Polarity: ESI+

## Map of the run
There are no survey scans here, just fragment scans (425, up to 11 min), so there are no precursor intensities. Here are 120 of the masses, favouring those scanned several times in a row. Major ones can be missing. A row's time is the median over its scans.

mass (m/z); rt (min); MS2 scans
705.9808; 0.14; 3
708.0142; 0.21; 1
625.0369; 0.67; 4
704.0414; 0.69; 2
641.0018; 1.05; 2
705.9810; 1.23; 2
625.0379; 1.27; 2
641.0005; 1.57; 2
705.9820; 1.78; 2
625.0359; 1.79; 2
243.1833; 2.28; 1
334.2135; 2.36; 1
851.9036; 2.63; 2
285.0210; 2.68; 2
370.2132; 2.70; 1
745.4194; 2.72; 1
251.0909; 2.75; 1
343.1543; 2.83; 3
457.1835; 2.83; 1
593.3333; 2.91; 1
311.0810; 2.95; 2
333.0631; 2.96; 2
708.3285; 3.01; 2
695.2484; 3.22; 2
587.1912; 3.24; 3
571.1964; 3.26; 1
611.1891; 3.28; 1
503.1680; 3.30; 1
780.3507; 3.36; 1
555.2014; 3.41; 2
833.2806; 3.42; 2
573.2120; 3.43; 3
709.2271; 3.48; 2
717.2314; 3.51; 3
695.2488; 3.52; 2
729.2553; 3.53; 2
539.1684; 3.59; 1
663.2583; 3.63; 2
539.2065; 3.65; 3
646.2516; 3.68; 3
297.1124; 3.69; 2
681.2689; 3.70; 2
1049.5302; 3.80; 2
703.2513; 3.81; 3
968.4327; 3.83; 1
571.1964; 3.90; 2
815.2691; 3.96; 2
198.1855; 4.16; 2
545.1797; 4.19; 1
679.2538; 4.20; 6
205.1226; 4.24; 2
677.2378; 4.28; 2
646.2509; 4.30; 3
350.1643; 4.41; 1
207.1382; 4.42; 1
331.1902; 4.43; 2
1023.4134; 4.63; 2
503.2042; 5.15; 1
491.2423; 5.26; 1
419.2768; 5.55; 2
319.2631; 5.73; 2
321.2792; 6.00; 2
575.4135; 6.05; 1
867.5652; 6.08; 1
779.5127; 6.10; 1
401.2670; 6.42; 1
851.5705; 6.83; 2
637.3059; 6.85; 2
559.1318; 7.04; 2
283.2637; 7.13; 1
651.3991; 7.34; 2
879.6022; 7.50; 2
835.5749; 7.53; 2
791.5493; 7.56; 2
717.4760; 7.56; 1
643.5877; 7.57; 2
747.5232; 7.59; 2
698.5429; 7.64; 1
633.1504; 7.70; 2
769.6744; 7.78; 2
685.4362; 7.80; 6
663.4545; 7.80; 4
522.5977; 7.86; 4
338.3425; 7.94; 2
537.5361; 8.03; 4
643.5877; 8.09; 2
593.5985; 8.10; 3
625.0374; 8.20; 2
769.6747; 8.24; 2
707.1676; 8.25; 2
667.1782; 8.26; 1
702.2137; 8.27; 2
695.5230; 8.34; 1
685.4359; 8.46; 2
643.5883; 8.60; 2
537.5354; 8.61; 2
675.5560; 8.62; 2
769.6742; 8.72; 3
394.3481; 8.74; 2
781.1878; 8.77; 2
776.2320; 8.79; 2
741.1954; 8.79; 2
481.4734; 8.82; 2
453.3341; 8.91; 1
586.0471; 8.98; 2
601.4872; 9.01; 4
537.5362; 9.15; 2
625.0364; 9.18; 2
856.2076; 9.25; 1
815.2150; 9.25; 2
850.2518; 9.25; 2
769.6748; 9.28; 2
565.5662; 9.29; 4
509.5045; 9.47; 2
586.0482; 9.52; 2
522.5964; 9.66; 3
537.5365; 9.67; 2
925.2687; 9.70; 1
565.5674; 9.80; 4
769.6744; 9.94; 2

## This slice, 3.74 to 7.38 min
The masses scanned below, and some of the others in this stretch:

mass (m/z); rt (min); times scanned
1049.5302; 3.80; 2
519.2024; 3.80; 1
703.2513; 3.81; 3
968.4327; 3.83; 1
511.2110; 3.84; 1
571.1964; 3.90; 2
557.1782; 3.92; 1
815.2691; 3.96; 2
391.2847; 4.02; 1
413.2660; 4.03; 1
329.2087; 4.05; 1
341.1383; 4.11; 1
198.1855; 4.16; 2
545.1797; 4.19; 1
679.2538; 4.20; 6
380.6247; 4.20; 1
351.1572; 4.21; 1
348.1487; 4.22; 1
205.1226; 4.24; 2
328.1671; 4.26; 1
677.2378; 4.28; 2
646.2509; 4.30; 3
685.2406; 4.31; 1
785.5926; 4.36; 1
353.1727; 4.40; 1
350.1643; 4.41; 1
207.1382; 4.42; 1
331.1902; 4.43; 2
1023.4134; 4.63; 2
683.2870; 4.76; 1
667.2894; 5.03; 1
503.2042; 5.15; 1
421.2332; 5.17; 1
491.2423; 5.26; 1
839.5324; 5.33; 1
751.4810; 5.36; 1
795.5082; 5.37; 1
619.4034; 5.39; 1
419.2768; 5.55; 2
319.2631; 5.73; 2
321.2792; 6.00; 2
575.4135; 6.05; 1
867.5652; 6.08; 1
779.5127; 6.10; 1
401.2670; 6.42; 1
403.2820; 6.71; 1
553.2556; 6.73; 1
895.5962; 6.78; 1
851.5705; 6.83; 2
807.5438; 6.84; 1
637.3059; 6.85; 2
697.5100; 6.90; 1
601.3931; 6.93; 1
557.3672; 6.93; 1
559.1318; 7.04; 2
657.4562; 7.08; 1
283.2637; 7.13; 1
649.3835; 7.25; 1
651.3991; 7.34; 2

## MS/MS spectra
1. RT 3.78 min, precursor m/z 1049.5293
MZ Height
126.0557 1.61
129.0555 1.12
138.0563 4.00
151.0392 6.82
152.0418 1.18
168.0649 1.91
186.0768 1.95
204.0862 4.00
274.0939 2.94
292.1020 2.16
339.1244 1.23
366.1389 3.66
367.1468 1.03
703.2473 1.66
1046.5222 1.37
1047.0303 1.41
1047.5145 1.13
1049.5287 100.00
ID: The ion is C52H82NaO20+. This ion alone may not settle the call.

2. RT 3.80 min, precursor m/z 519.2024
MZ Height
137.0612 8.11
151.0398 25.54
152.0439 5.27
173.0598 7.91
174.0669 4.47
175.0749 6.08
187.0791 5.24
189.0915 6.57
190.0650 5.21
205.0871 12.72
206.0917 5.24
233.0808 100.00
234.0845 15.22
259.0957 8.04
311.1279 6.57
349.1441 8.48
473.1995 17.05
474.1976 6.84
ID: Tentative composition C30H31O8+.
Peaks: 349.1441 = C22H21O4+; 311.1279 = C19H19O4+; 233.0808 = C13H13O4+; 205.0871 = C12H13O3+; 189.0915 = C12H13O2+; 175.0749 = C11H11O2+; 173.0598 = C11H9O2+; 151.0398 = C8H7O3+

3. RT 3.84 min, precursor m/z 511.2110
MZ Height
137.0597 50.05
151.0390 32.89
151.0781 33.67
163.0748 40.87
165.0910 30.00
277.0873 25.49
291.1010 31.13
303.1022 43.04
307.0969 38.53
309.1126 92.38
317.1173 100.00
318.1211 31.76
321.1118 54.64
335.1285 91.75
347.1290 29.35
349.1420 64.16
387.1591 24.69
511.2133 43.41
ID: Probably not a sample metabolite as such: calcium adduct ion, CaC18H39N4O8S+.

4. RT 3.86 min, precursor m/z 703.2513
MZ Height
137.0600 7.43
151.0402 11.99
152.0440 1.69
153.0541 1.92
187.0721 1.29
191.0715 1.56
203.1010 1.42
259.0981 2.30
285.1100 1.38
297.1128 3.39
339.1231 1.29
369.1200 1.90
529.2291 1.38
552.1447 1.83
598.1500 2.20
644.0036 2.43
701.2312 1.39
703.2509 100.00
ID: Tentative composition C40H40NaO10+.

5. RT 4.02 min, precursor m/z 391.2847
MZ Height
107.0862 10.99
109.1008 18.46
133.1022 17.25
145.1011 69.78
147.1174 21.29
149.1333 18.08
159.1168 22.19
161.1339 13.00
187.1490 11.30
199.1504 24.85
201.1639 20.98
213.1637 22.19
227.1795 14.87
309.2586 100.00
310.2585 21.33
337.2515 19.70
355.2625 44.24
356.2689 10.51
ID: C24H38O4, seen as [M+H]+. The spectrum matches 12-Ketolithocholic acid, CC(CCC(=O)O)C1CCC2C3CCC4CC(O)CCC4(C)C3CC(=O)C12C (MSI level 2). No standard was run, so an isomer is possible. Belongs to Lipids and lipid-like molecules / Steroids and steroid derivatives.
Peaks: 355.2625 = C24H35O2+ (2 H2O lost); 309.2586 = C23H33+; 227.1795 = C17H23+; 213.1637 = C16H21+; 201.1639 = C15H21+; 187.1490 = C14H19+; 159.1168 = C12H15+; 149.1333 = C11H17+; 147.1174 = C11H15+; 145.1011 = C11H13+; 133.1022 = C10H13+; 109.1008 = C8H13+; 107.0862 = C8H11+

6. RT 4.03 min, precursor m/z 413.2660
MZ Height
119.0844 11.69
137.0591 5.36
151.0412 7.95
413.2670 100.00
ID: Appears at about the same time as scan 5, and together they fit one molecule, C24H38O4, as [M+H]+ there and [M+Na]+ here. That would make the ion C24H38NaO4+.

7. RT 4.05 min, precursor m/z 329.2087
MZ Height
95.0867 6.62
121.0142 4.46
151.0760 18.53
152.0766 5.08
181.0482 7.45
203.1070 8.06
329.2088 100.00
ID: Tentative composition C19H30NaO3+. A better scan would help confirm this.
Chance of each structure for C19H30O3 [M+Na]+: 8-Paradol, CCCCCCCCCC(=O)CCc1ccc(O)c(OC)c1 0.21; something else 0.79
Peaks: 329.2088 = precursor; 203.1070 = C13H15O2+; 151.0760 = C9H11O2+

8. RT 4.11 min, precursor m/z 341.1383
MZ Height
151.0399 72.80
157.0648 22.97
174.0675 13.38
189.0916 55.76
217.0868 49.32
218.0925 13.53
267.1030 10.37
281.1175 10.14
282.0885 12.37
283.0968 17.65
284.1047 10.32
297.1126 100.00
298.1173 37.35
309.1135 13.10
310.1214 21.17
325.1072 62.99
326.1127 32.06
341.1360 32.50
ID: [M+H]+ of C20H20O5; best candidate, uncertain: alpha-guaiaconic acid, COc1cc(-c2oc(-c3ccc(O)c(OC)c3)c(C)c2C)ccc1O.
Chance of each structure for C20H20O5 [M+H]+: alpha-guaiaconic acid, COc1cc(-c2oc(-c3ccc(O)c(OC)c3)c(C)c2C)ccc1O 0.65; COc1ccc(-c2oc(-c3ccc(OC)c(O)c3)c(C)c2C)cc1O 0.08; COC=Cc1cc(OC)c2oc(-c3ccc(O)c(OC)c3)c(C)c2c1 0.06; COc1cc(-c2oc(C)c(-c3ccc(O)c(OC)c3)c2C)ccc1O 0.04; something else 0.17
Peaks: 341.1360 = precursor; 325.1072 = C19H17O5+ (CH4 lost); 297.1126 = C18H17O4+ (C2H4O lost); 284.1047 = C17H16O4+•; 283.0968 = C17H15O4+ (C3H6O lost); 282.0885 = C17H14O4+•; 281.1175 = C18H17O3+ (C2H4O2 lost); 217.0868 = C13H13O3+; 189.0916 = C12H13O2+; 174.0675 = C11H10O2+•; 157.0648 = C11H9O+; 151.0399 = C8H7O3+

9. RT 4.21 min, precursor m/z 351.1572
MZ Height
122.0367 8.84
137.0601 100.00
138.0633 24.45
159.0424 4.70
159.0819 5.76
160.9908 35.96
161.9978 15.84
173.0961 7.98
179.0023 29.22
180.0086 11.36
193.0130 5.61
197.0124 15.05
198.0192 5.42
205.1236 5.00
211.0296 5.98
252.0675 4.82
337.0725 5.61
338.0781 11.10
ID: C20H24NaO4+; most likely C20H24O4 as [M+Na]+. No structure assigned. Some main peaks are unassigned, so the spectrum may be mixed.

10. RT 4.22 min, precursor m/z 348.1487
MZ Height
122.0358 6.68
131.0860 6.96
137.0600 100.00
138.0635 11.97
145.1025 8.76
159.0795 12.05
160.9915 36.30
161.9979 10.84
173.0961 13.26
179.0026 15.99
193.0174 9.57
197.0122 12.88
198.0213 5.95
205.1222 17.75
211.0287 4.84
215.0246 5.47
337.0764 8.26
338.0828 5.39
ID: Probably not a sample metabolite as such: calcium adduct ion, CaC17H26NO4+.

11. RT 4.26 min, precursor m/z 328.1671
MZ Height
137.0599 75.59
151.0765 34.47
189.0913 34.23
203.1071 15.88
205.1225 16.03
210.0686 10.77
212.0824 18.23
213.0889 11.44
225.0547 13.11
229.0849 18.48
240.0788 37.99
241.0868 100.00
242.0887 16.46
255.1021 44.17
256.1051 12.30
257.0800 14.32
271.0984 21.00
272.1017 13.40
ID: Probably not a sample metabolite as such: calcium adduct ion, CaC14H28N2O4+.

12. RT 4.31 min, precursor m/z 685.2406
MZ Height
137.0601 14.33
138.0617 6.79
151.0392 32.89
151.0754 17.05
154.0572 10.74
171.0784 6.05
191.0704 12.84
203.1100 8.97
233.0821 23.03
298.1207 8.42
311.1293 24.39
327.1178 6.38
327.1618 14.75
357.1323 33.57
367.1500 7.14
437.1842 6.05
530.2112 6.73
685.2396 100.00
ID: Small ions: 151.0754 C9H11O2+, 137.0601 C8H9O2+. No confident formula. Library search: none.

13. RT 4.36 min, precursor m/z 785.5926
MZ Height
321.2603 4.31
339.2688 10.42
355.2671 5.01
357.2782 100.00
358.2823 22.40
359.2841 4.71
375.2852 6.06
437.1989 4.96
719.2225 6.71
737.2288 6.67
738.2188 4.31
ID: The ion is C48H81O8+. A better scan would help confirm this.
Peaks: 357.2782 = C24H37O2+; 339.2688 = C24H35O+

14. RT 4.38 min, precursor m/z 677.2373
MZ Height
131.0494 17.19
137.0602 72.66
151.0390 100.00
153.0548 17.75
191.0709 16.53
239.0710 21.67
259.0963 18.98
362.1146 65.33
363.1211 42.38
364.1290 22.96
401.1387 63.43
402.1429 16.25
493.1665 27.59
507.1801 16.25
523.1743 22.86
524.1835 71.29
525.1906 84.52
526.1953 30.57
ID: Small ions: 153.0548 C8H9O3+, 137.0602 C8H9O2+. No confident formula. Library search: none.

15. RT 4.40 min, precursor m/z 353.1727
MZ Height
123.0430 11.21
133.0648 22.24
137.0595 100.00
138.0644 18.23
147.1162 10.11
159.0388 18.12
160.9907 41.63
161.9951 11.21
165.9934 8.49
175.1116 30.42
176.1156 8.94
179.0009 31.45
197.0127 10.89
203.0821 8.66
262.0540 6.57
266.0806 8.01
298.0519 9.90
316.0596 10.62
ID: [M+Na]+ of C20H26O4; a weak lead is dihydroguaiaretic acid, COc1cc(CC(C)C(C)Cc2ccc(O)c(OC)c2)ccc1O or something close to it.
Chance of each structure for C20H26O4 [M+Na]+: dihydroguaiaretic acid, COc1cc(CC(C)C(C)Cc2ccc(O)c(OC)c2)ccc1O 0.38; COc1cc(C(c2ccc(O)c(OC)c2)C(C)C(C)C)ccc1O 0.04; something else 0.58
Peaks: 175.1116 = C12H15O+; 147.1162 = C11H15+; 137.0595 = C8H9O2+; 133.0648 = C9H9O+

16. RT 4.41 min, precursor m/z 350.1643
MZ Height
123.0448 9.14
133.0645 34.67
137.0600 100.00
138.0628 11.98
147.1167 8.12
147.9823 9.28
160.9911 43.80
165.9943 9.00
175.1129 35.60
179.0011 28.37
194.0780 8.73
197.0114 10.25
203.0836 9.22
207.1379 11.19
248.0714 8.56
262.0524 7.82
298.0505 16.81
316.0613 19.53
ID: Small ions: 147.1167 C11H15+, 137.0600 C8H9O2+, 133.0645 C9H9O+. No confident formula. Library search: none.

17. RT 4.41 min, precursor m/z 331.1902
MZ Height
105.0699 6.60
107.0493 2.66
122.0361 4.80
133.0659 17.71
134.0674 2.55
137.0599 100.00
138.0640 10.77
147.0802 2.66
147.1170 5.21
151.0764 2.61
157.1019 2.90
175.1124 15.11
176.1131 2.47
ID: Elutes with scan 15, and the two masses fit one molecule, C20H26O4, as [M+Na]+ there and [M+H]+ here. [M+H]+ of C20H26O4, probably dihydroguaiaretic acid, COc1cc(CC(C)C(C)Cc2ccc(O)c(OC)c2)ccc1O. Likely class: Dibenzylbutane lignans.
Chance of each structure for C20H26O4 [M+H]+: dihydroguaiaretic acid, COc1cc(CC(C)C(C)Cc2ccc(O)c(OC)c2)ccc1O 0.73; something else 0.27
Peaks: 175.1124 = C12H15O+; 147.1170 = C11H15+; 137.0599 = C8H9O2+ (piece *Cc1ccc(O)c(OC)c1); 105.0699 = C8H9+

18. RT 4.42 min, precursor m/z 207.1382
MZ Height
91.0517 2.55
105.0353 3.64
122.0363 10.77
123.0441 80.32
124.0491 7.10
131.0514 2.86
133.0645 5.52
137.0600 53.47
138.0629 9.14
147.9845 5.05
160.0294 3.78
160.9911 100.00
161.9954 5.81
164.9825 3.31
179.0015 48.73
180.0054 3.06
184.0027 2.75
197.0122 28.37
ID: Small ions: 137.0600 C8H9O2+, 133.0645 C9H9O+, 123.0441 C7H7O2+. No confident formula. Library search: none.

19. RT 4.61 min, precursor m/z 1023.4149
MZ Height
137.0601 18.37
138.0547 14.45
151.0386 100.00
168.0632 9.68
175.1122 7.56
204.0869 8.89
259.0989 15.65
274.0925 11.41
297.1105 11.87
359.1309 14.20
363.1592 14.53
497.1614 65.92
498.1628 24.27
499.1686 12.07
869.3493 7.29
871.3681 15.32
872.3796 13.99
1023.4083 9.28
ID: Small ions: 138.0547 C7H8NO2+, 137.0601 C8H9O2+. No confident formula. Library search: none.

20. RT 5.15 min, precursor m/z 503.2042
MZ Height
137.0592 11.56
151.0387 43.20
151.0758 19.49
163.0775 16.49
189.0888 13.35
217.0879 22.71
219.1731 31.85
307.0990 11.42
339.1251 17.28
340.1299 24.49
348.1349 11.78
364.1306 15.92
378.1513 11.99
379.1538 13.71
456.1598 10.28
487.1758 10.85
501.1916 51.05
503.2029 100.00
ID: Small ions: 151.0758 C9H11O2+, 151.0387 C8H7O3+. No confident formula. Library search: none.

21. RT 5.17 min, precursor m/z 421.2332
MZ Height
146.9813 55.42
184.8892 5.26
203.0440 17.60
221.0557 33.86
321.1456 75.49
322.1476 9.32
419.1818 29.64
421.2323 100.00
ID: C18H39NaO7P+; most likely C18H39O7P as [M+Na]+. No structure assigned.

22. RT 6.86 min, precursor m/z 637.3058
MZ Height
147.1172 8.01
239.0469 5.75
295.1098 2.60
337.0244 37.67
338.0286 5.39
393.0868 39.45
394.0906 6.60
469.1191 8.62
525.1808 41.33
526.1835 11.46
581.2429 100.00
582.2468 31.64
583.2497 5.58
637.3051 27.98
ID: Tentative composition C33H51O8P2+.
Chance of each structure for C33H50O8P2 [M+H]+: CC(C)(C)c1ccc(OP2(=O)OCC3(CO2)COP(=O)(Oc2ccc(C(C)(C)C)cc2C(C)(C)C)OC3)c(C(C)(C)C)c1 0.47; something else 0.53
Peaks: 637.3051 = precursor; 581.2429 = C29H43O8P2+ (C4H8 lost); 525.1808 = C25H35O8P2+; 469.1191 = C21H27O8P2+; 393.0868 = C15H23O8P2+; 337.0244 = C11H15O8P2+; 239.0469 = C11H12O4P+; 147.1172 = C11H15+

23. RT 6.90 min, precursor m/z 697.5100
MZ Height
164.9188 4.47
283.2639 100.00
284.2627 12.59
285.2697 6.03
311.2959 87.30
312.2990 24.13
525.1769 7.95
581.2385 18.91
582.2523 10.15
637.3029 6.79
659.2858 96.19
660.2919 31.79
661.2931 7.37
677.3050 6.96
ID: Tentative composition C36H73O12+. A better scan would help confirm this.

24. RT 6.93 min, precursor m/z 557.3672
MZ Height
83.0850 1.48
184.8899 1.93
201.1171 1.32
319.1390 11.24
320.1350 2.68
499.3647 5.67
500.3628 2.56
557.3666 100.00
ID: [M+Na]+ of C28H54O9; a weak lead is CCCCCCCCCCCCCCCC(=O)OCCOCCOCCOCCOCCOCC(=O)O or something close to it. A better scan would help confirm this.
Peaks: 557.3666 = precursor; 499.3647 = C28H51O7+; 319.1390 = C14H23O8+; 83.0850 = C6H11+

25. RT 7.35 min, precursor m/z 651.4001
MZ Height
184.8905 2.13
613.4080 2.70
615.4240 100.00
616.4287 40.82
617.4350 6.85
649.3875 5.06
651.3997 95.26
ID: C35H61ClNaO7+; most likely C35H61ClO7 as [M+Na]+. No structure assigned.
Chance of each structure for C35H61ClO7 [M+Na]+: CCC(CCC(C)C1CCC2C3CC(Cl)C4(O)CC(OC5OC(CO)C(O)C(O)C5O)CCC4(C)C3CCC12C)C(C)C 0.46; something else 0.54
Peaks: 651.3997 = precursor; 615.4240 = C35H60NaO7+ (HCl lost)

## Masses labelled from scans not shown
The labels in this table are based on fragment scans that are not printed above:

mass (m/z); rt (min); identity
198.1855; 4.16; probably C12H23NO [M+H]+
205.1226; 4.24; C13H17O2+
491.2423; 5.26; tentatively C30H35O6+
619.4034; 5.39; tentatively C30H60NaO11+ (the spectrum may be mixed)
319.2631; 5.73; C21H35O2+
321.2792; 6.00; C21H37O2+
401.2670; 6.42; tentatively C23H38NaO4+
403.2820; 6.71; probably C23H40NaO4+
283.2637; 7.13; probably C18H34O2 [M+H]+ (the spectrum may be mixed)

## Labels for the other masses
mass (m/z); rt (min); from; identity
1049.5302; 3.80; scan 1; probably C52H82NaO20+
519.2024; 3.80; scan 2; tentatively C30H31O8+
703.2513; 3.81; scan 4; tentatively C40H40NaO10+
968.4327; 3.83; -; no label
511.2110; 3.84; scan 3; probably a calcium adduct ion
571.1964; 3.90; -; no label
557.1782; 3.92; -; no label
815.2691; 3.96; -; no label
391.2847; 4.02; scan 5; putatively 12-Ketolithocholic acid, C24H38O4 [M+H]+
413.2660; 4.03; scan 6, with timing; probably [M+Na]+ of the molecule that gives 391.2847 (putatively 12-Ketolithocholic acid)
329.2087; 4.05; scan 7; tentatively C19H30NaO3+
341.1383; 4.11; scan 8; tentatively alpha-guaiaconic acid, C20H20O5 [M+H]+
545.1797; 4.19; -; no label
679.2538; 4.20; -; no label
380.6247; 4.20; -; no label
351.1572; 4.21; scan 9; probably C20H24O4 [M+Na]+ (the spectrum may be mixed)
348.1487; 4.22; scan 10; probably a calcium adduct ion
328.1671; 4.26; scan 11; probably a calcium adduct ion
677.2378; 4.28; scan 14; no label
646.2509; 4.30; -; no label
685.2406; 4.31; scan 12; no label
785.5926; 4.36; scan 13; probably C48H81O8+
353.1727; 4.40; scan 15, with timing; probably [M+Na]+ of the molecule that gives 331.1902 (likely dihydroguaiaretic acid)
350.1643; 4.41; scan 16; no label
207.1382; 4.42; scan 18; no label
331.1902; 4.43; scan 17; likely dihydroguaiaretic acid, C20H26O4 [M+H]+
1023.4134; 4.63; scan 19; no label
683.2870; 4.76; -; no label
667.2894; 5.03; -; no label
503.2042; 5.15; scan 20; no label
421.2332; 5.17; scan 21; probably C18H39O7P [M+Na]+
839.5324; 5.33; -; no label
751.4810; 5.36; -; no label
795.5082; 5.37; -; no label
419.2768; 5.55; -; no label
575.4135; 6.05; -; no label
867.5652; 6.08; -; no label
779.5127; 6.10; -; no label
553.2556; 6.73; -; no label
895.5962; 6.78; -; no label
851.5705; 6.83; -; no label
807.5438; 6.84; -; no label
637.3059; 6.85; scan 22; tentatively C33H51O8P2+
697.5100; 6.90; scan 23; tentatively C36H73O12+
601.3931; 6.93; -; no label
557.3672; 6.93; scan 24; tentatively CCCCCCCCCCCCCCCC(=O)OCCOCCOCCOCCOCCOCC(=O)O or an isomer, C28H54O9 [M+Na]+, usually a lab contaminant
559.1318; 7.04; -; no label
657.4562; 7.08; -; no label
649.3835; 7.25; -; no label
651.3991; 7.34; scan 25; probably C35H61ClO7 [M+Na]+

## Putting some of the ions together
- At 4.02 min, 2 masses probably come from one molecule, putatively 12-Ketolithocholic acid (C24H38O4): 391.2847 [M+H]+ and 413.2660 [M+Na]+.
- At 4.43 min, 2 masses probably come from one molecule, likely dihydroguaiaretic acid (C20H26O4): 331.1902 [M+H]+ and 353.1727 [M+Na]+.